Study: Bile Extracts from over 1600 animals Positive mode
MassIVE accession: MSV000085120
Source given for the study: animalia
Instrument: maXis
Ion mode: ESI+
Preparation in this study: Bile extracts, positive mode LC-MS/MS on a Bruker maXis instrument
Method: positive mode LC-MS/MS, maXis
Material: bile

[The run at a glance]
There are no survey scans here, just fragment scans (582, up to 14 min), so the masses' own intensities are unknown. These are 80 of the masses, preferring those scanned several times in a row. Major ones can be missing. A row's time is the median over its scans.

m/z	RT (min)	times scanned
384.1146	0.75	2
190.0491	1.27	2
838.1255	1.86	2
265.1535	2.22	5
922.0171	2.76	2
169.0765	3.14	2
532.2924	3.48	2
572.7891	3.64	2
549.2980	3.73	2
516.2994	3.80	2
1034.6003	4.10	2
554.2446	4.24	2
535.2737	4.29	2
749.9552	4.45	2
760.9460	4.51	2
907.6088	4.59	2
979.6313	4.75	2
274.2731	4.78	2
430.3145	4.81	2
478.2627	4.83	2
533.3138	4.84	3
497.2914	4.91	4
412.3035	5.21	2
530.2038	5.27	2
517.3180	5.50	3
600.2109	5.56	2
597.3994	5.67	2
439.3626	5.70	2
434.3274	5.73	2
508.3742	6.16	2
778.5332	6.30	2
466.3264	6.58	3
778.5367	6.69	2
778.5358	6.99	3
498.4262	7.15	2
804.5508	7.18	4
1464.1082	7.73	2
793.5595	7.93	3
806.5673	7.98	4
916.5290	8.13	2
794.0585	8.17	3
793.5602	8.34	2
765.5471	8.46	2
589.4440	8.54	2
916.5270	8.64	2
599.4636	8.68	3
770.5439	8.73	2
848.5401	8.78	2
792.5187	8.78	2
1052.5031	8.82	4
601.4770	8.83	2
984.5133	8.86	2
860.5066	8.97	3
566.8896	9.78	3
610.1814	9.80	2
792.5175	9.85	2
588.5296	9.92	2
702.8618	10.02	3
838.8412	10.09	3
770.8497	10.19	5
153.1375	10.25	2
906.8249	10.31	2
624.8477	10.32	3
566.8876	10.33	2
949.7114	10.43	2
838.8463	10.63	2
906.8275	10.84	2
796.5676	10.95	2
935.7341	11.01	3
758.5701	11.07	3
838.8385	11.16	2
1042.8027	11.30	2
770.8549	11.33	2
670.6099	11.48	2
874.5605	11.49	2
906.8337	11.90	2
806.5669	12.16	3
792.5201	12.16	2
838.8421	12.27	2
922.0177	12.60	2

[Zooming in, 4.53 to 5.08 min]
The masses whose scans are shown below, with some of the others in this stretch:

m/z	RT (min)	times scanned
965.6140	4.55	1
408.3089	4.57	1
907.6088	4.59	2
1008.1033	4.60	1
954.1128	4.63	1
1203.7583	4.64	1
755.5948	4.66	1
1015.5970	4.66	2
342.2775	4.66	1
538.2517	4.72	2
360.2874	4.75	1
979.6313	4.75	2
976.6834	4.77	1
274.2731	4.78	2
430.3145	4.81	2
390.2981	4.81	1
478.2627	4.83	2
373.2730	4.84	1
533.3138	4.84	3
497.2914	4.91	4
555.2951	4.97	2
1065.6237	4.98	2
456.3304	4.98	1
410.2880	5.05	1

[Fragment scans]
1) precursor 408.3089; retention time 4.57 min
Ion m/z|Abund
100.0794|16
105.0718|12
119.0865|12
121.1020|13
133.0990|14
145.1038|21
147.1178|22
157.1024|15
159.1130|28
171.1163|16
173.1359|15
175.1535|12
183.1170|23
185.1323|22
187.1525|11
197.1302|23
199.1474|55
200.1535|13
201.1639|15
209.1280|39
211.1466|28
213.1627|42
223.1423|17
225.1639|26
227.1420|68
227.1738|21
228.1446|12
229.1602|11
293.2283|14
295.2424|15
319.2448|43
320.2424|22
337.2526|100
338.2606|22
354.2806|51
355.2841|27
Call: C24H42NO4+; most likely C24H41NO4 as [M+H]+. No structure assigned. Class: Steroids and steroid derivatives.
Peak assignments: 119.0865 = C9H11+; 121.1020 = C9H13+; 147.1178 = C11H15+; 157.1024 = C12H13+; 171.1163 = C13H15+; 183.1170 = C14H15+; 185.1323 = C14H17+; 197.1302 = C15H17+; 199.1474 = C15H19+; 201.1639 = C15H21+; 211.1466 = C16H19+; 213.1627 = C16H21+; 293.2283 = C22H29+; 295.2424 = C22H31+; 319.2448 = C24H31+; 337.2526 = C24H33O+; 354.2806 = C24H36NO+; 355.2841 = C21H39O4+
Candidates for C24H41NO4 [M+H]+, with the chance of each: CC(CCC(N)=O)C1CCC2C3C(O)CC4CC(O)CCC4(C)C3CC(O)C12C: 0.45; CC(CCC(=O)O)C1CCC2C3C(O)CC4CC(N)CCC4(C)C3CC(O)C12C: 0.05; not listed: 0.50

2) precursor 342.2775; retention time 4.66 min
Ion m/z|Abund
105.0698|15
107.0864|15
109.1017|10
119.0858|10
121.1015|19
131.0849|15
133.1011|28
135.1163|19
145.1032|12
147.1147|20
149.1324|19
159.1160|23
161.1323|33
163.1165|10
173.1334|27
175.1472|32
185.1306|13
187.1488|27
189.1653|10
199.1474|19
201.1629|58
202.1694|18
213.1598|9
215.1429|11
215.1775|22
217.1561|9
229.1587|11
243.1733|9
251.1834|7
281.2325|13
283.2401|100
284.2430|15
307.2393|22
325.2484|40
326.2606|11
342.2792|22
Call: C23H36NO+; most likely C23H39NO3 as [M+H-2H2O]+. No structure assigned. Class: Steroids and steroid derivatives.
Peak assignments: 105.0698 = C8H9+; 107.0864 = C8H11+; 109.1017 = C8H13+; 119.0858 = C9H11+; 121.1015 = C9H13+; 131.0849 = C10H11+; 133.1011 = C10H13+; 135.1163 = C10H15+; 149.1324 = C11H17+; 159.1160 = C12H15+; 161.1323 = C12H17+; 173.1334 = C13H17+; 175.1472 = C13H19+; 185.1306 = C14H17+; 187.1488 = C14H19+; 189.1653 = C14H21+; 199.1474 = C15H19+; 201.1629 = C15H21+; 215.1429 = C15H19O+; 215.1775 = C16H23+; 229.1587 = C16H21O+; 243.1733 = C17H23O+; 283.2401 = C21H31+; 307.2393 = C23H31+; 342.2792 = C23H36NO+ (precursor)
Candidates for C23H39NO3 [M+H-2H2O]+, with the chance of each: CC(CC(N)=O)C1CCC2C3C(O)CC4CC(O)CCC4(C)C3CCC12C: 0.29; CC(CC(N)=O)C1CCC2C3CCC4CC(O)CCC4(C)C3CC(O)C12C: 0.26; not listed: 0.45

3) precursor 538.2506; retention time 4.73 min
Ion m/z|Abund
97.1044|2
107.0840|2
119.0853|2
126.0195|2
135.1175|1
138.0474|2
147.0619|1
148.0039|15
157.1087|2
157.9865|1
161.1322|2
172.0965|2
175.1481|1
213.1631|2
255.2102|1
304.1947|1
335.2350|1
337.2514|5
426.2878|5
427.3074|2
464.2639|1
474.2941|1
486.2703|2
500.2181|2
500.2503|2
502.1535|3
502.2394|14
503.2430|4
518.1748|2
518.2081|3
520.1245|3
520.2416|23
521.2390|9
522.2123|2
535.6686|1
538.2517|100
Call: Neutral losses: H2O to 520.2416. Fragments with one fitting formula: 135.1175 C10H15+.

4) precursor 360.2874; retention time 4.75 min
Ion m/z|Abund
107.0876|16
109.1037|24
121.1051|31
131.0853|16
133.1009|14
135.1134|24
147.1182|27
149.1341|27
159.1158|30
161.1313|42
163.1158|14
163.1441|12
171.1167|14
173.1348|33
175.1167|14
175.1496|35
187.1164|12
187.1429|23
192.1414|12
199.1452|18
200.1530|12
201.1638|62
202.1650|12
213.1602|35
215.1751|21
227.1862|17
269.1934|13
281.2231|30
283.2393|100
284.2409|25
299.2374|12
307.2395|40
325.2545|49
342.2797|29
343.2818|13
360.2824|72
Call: Appears at about the same time as scan 2, and the two masses fit one molecule, C23H39NO3, as [M+H-2H2O]+ there and [M+H-H2O]+ here. Without that clue: Tentative formulas, best first: C23H38NO2+ 0.93. The first would be C23H37NO2 as [M+H]+. If C23H38NO2+: peaks explained: 342.2797 C23H36NO+, 325.2545 C23H33O+, 307.2395 C23H31+, 299.2374 C21H31O+, 283.2393 C21H31+, 281.2231 C21H29+, 201.1638 C15H21+, 175.1496 C13H19+, 171.1167 C13H15+, 161.1313 C12H17+, 159.1158 C12H15+, 147.1182 C11H15+, 133.1009 C10H13+, 131.0853 C10H11+. Neutral losses: H2O to 342.2797.

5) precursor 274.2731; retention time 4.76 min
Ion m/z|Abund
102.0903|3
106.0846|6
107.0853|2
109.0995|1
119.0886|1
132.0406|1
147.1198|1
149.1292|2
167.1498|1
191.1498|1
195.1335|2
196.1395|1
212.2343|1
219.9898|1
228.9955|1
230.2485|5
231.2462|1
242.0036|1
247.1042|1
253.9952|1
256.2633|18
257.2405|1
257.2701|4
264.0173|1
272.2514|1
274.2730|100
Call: C16H36NO2+; most likely C16H35NO2 as [M+H]+. No structure assigned.
Peak assignments: 102.0903 = C5H12NO+; 106.0846 = C4H12NO2+; 109.0995 = C8H13+; 230.2485 = C14H32NO+; 256.2633 = C16H34NO+; 274.2730 = C16H36NO2+ (precursor)
Candidates, with the chance of each: Lauryldiethanolamine, CCCCCCCCCCCCN(CCO)CCO as [M+H]+: 0.07; Palmitic acid, CCCCCCCCCCCCCCCC(=O)O as [M+NH4]+: 0.04; not listed: 0.89

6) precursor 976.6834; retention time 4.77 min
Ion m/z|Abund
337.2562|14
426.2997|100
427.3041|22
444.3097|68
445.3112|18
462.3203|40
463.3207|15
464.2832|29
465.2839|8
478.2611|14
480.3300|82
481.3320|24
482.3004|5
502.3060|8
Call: Tentative composition C54H94N3O12+. This ion alone may not settle the call.
Peak assignments: 337.2562 = C17H37O6+

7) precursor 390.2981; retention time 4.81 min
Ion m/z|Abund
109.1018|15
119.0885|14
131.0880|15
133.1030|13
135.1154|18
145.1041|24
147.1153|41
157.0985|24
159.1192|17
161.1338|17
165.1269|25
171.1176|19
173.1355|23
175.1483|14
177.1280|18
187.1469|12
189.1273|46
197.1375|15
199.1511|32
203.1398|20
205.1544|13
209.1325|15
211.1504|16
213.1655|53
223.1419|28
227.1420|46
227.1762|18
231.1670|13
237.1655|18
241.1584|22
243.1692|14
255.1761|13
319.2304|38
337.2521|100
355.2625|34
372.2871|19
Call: Tentative composition C24H40NO3+.

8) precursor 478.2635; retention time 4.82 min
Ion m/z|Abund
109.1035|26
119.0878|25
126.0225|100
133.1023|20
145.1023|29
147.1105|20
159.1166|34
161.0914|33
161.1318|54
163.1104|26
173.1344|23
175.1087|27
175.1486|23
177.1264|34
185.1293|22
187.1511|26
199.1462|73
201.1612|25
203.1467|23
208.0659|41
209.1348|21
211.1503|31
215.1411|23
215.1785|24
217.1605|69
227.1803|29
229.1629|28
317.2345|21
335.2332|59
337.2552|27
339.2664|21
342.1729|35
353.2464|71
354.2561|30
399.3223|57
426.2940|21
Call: Tentative composition C26H40NO5S+.
Peak assignments: 119.0878 = C6H15S+; 126.0225 = C2H8NO3S+; 133.1023 = C10H13+; 145.1023 = C11H13+; 159.1166 = C12H15+; 161.1318 = C12H17+; 163.1104 = C11H15O+; 173.1344 = C10H21S+; 175.1486 = C13H19+; 177.1264 = C12H17O+; 187.1511 = C11H23S+; 199.1462 = C15H19+; 203.1467 = C11H23OS+; 209.1348 = C13H21S+; 211.1503 = C13H23S+; 215.1411 = C15H19O+; 215.1785 = C16H23+; 229.1629 = C13H25OS+; 335.2332 = C24H31O+; 339.2664 = C24H35O+; 353.2464 = C24H33O2+

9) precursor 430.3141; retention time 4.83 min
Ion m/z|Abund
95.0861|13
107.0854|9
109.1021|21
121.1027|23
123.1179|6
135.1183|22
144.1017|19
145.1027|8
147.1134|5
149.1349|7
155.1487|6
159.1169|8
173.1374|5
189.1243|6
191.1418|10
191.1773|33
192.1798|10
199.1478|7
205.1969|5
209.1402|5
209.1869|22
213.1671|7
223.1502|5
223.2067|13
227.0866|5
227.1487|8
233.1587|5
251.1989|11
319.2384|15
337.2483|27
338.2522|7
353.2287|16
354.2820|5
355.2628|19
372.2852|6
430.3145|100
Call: Likely the lipid CAR 16:1;O2 (C23H43NO6, [M+H]+). This scan alone may not settle the call.
Peak assignments: 95.0861 = C7H11+; 107.0854 = C8H11+; 109.1021 = C8H13+; 123.1179 = C9H15+; 135.1183 = C10H15+; 144.1017 = C7H14NO2+; 159.1169 = C12H15+; 191.1418 = C13H19O+; 191.1773 = C14H23+; 199.1478 = C15H19+; 205.1969 = C15H25+; 223.2067 = C15H27O+; 251.1989 = C16H27O2+; 353.2287 = C20H33O5+; 430.3145 = C23H44NO6+ (precursor)

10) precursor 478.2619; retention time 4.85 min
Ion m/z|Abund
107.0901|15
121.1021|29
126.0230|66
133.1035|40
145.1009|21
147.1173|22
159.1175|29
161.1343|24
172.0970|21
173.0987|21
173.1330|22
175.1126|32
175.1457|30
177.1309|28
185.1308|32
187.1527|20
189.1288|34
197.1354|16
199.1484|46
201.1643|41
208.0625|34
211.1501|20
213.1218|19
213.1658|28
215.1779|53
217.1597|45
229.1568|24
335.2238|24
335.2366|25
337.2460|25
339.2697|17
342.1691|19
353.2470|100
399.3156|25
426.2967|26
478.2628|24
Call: Tentative composition C26H40NO5S+. Class: Steroids and steroid derivatives.
Peak assignments: 121.1021 = C9H13+; 126.0230 = C2H8NO3S+; 133.1035 = C7H17S+; 145.1009 = C11H13+; 147.1173 = C11H15+; 159.1175 = C12H15+; 161.1343 = C9H21S+; 172.0970 = C8H14NO3+; 173.0987 = C9H17OS+; 173.1330 = C13H17+; 175.1126 = C12H15O+; 177.1309 = C9H21OS+; 185.1308 = C14H17+; 187.1527 = C11H23S+; 197.1354 = C12H21S+; 199.1484 = C15H19+; 201.1643 = C15H21+; 208.0625 = C7H14NO4S+; 211.1501 = C13H23S+; 213.1658 = C13H25S+; 215.1779 = C16H23+; 229.1568 = C16H21O+; 342.1691 = C20H24NO4+; 478.2628 = C26H40NO5S+ (precursor)

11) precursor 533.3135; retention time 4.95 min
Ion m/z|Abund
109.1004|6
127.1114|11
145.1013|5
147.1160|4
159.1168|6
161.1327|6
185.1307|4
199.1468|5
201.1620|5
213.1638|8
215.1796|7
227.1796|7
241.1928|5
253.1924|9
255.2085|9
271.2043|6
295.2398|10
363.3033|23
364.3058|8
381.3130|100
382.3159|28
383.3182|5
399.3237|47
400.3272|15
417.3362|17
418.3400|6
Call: The ion is C27H49O8S+. Much of the strong signal is not assigned to this ion.

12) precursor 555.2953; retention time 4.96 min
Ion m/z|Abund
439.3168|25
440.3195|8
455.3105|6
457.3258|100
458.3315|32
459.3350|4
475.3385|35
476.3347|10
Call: C27H48NaO8S+; most likely C27H48O8S as [M+Na]+. No structure assigned. Class: Steroids and steroid derivatives.
Peak assignments: 439.3168 = C24H48NaO3S+; 457.3258 = C27H46NaO4+; 475.3385 = C27H48NaO5+
Candidates for C27H48O8S [M+Na]+, with the chance of each: CC(CO)C(CCC(C)C1CCC2C3C(O)CC4CC(O)CCC4(C)C3CC(O)C12C)OS(=O)(=O)O (in silico): 0.07; CC(CCCC(CO)CO)C1CCC2C3C(O)CC4CC(OS(=O)(=O)O)CCC4(C)C3CC(O)C12C: 0.03; not listed: 0.90

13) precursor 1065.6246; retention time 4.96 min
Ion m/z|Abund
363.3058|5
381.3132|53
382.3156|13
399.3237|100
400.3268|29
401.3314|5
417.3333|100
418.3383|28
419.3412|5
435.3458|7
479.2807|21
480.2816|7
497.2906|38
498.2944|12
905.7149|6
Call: The ion is C54H97O16S2+. Class: Steroids and steroid derivatives.
Peak assignments: 381.3132 = C27H41O+; 399.3237 = C27H43O2+; 417.3333 = C27H45O3+
Candidates for C27H48O8S [2M+H]+, with the chance of each: 5b-Cyprinol sulfate, CC(CCCC(CO)COS(=O)(=O)O)C1CCC2C3C(O)CC4CC(O)CCC4(C)C3CC(O)C12C: 0.24; CC(CCCC(CO)COS(=O)(=O)O)C1CCC2C3C(O)CC4CC(O)CCC4(C)C3C(O)CC12C: 0.07; CC(CCCC(C)(O)COS(=O)(=O)O)C1CCC2C3C(O)CC4CC(O)CCC4(C)C3CC(O)C12C: 0.03; not listed: 0.66

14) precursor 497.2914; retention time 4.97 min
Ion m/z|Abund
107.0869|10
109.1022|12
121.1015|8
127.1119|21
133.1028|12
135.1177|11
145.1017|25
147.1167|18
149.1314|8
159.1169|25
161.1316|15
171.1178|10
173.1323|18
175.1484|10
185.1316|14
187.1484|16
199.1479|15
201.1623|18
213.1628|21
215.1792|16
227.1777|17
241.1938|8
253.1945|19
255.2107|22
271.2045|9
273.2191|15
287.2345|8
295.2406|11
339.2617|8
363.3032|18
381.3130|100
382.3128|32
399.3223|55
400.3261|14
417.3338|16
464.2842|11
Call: The ion is C27H45O6S+. Class: Steroids and steroid derivatives.
Peak assignments: 107.0869 = C8H11+; 109.1022 = C8H13+; 121.1015 = C9H13+; 127.1119 = C8H15O+; 133.1028 = C7H17S+; 135.1177 = C10H15+; 145.1017 = C11H13+; 147.1167 = C11H15+; 149.1314 = C11H17+; 159.1169 = C12H15+; 161.1316 = C12H17+; 171.1178 = C13H15+; 173.1323 = C13H17+; 175.1484 = C13H19+; 185.1316 = C14H17+; 187.1484 = C14H19+; 199.1479 = C15H19+; 201.1623 = C15H21+; 213.1628 = C16H21+; 215.1792 = C16H23+; 227.1777 = C17H23+; 241.1938 = C18H25+; 253.1945 = C19H25+; 255.2107 = C19H27+; 271.2045 = C19H27O+; 273.2191 = C19H29O+; 287.2345 = C20H31O+; 295.2406 = C22H31+; 399.3223 = C27H43O2+; 417.3338 = C27H45O3+

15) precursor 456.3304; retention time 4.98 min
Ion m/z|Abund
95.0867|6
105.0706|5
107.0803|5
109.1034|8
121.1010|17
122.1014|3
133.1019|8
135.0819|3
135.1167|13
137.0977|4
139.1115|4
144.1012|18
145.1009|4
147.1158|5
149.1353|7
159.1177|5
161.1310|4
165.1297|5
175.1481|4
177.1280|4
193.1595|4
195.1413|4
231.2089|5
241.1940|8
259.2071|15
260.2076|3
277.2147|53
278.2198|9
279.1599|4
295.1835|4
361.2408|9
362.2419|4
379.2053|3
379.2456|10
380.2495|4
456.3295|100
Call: Tentative composition C25H46NO6+.
Peak assignments: 95.0867 = C7H11+; 105.0706 = C8H9+; 121.1010 = C9H13+; 133.1019 = C10H13+; 135.1167 = C10H15+; 139.1115 = C9H15O+; 144.1012 = C7H14NO2+; 145.1009 = C11H13+; 147.1158 = C11H15+; 159.1177 = C12H15+; 161.1310 = C12H17+; 175.1481 = C13H19+; 177.1280 = C12H17O+; 193.1595 = C13H21O+; 231.2089 = C17H27+; 241.1940 = C18H25+; 277.2147 = C18H29O2+; 379.2456 = C22H35O5+; 456.3295 = C25H46NO6+ (precursor)

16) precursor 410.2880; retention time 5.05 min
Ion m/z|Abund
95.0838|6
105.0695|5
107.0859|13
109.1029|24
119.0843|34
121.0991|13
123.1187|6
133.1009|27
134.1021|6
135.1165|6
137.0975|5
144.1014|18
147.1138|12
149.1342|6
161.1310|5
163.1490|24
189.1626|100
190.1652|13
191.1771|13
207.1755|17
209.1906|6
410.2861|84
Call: C23H40NO5+; most likely C23H39NO5 as [M+H]+. No structure assigned.
Peak assignments: 95.0838 = C7H11+; 105.0695 = C8H9+; 107.0859 = C8H11+; 119.0843 = C9H11+; 133.1009 = C10H13+; 135.1165 = C10H15+; 137.0975 = C9H13O+; 144.1014 = C7H14NO2+; 161.1310 = C12H17+; 163.1490 = C12H19+; 189.1626 = C14H21+; 207.1755 = C14H23O+; 209.1906 = C14H25O+; 410.2861 = C23H40NO5+ (precursor)

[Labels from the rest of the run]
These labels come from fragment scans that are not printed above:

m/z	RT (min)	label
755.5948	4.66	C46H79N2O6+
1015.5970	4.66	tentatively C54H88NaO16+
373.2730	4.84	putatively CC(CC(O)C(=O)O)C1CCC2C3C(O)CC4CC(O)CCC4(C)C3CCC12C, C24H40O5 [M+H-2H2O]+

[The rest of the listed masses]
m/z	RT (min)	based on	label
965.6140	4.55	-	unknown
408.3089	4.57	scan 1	probably C24H41NO4 [M+H]+
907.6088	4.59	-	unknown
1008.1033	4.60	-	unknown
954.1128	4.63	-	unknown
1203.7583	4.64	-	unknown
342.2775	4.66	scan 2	probably C23H39NO3 [M+H-2H2O]+
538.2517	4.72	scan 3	unknown
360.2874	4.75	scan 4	unknown
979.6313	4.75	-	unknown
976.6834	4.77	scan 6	tentatively C54H94N3O12+
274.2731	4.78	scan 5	probably C16H35NO2 [M+H]+
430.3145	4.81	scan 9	likely CAR 16:1;O2, C23H43NO6 [M+H]+
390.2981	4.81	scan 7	tentatively C24H40NO3+
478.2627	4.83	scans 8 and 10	tentatively C26H40NO5S+
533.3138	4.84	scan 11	probably C27H49O8S+ (the spectrum may be mixed)
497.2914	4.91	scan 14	C27H45O6S+
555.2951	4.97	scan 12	probably C27H48O8S [M+Na]+
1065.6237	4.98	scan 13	C54H97O16S2+
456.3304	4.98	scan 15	tentatively C25H46NO6+
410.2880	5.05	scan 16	probably C23H39NO5 [M+H]+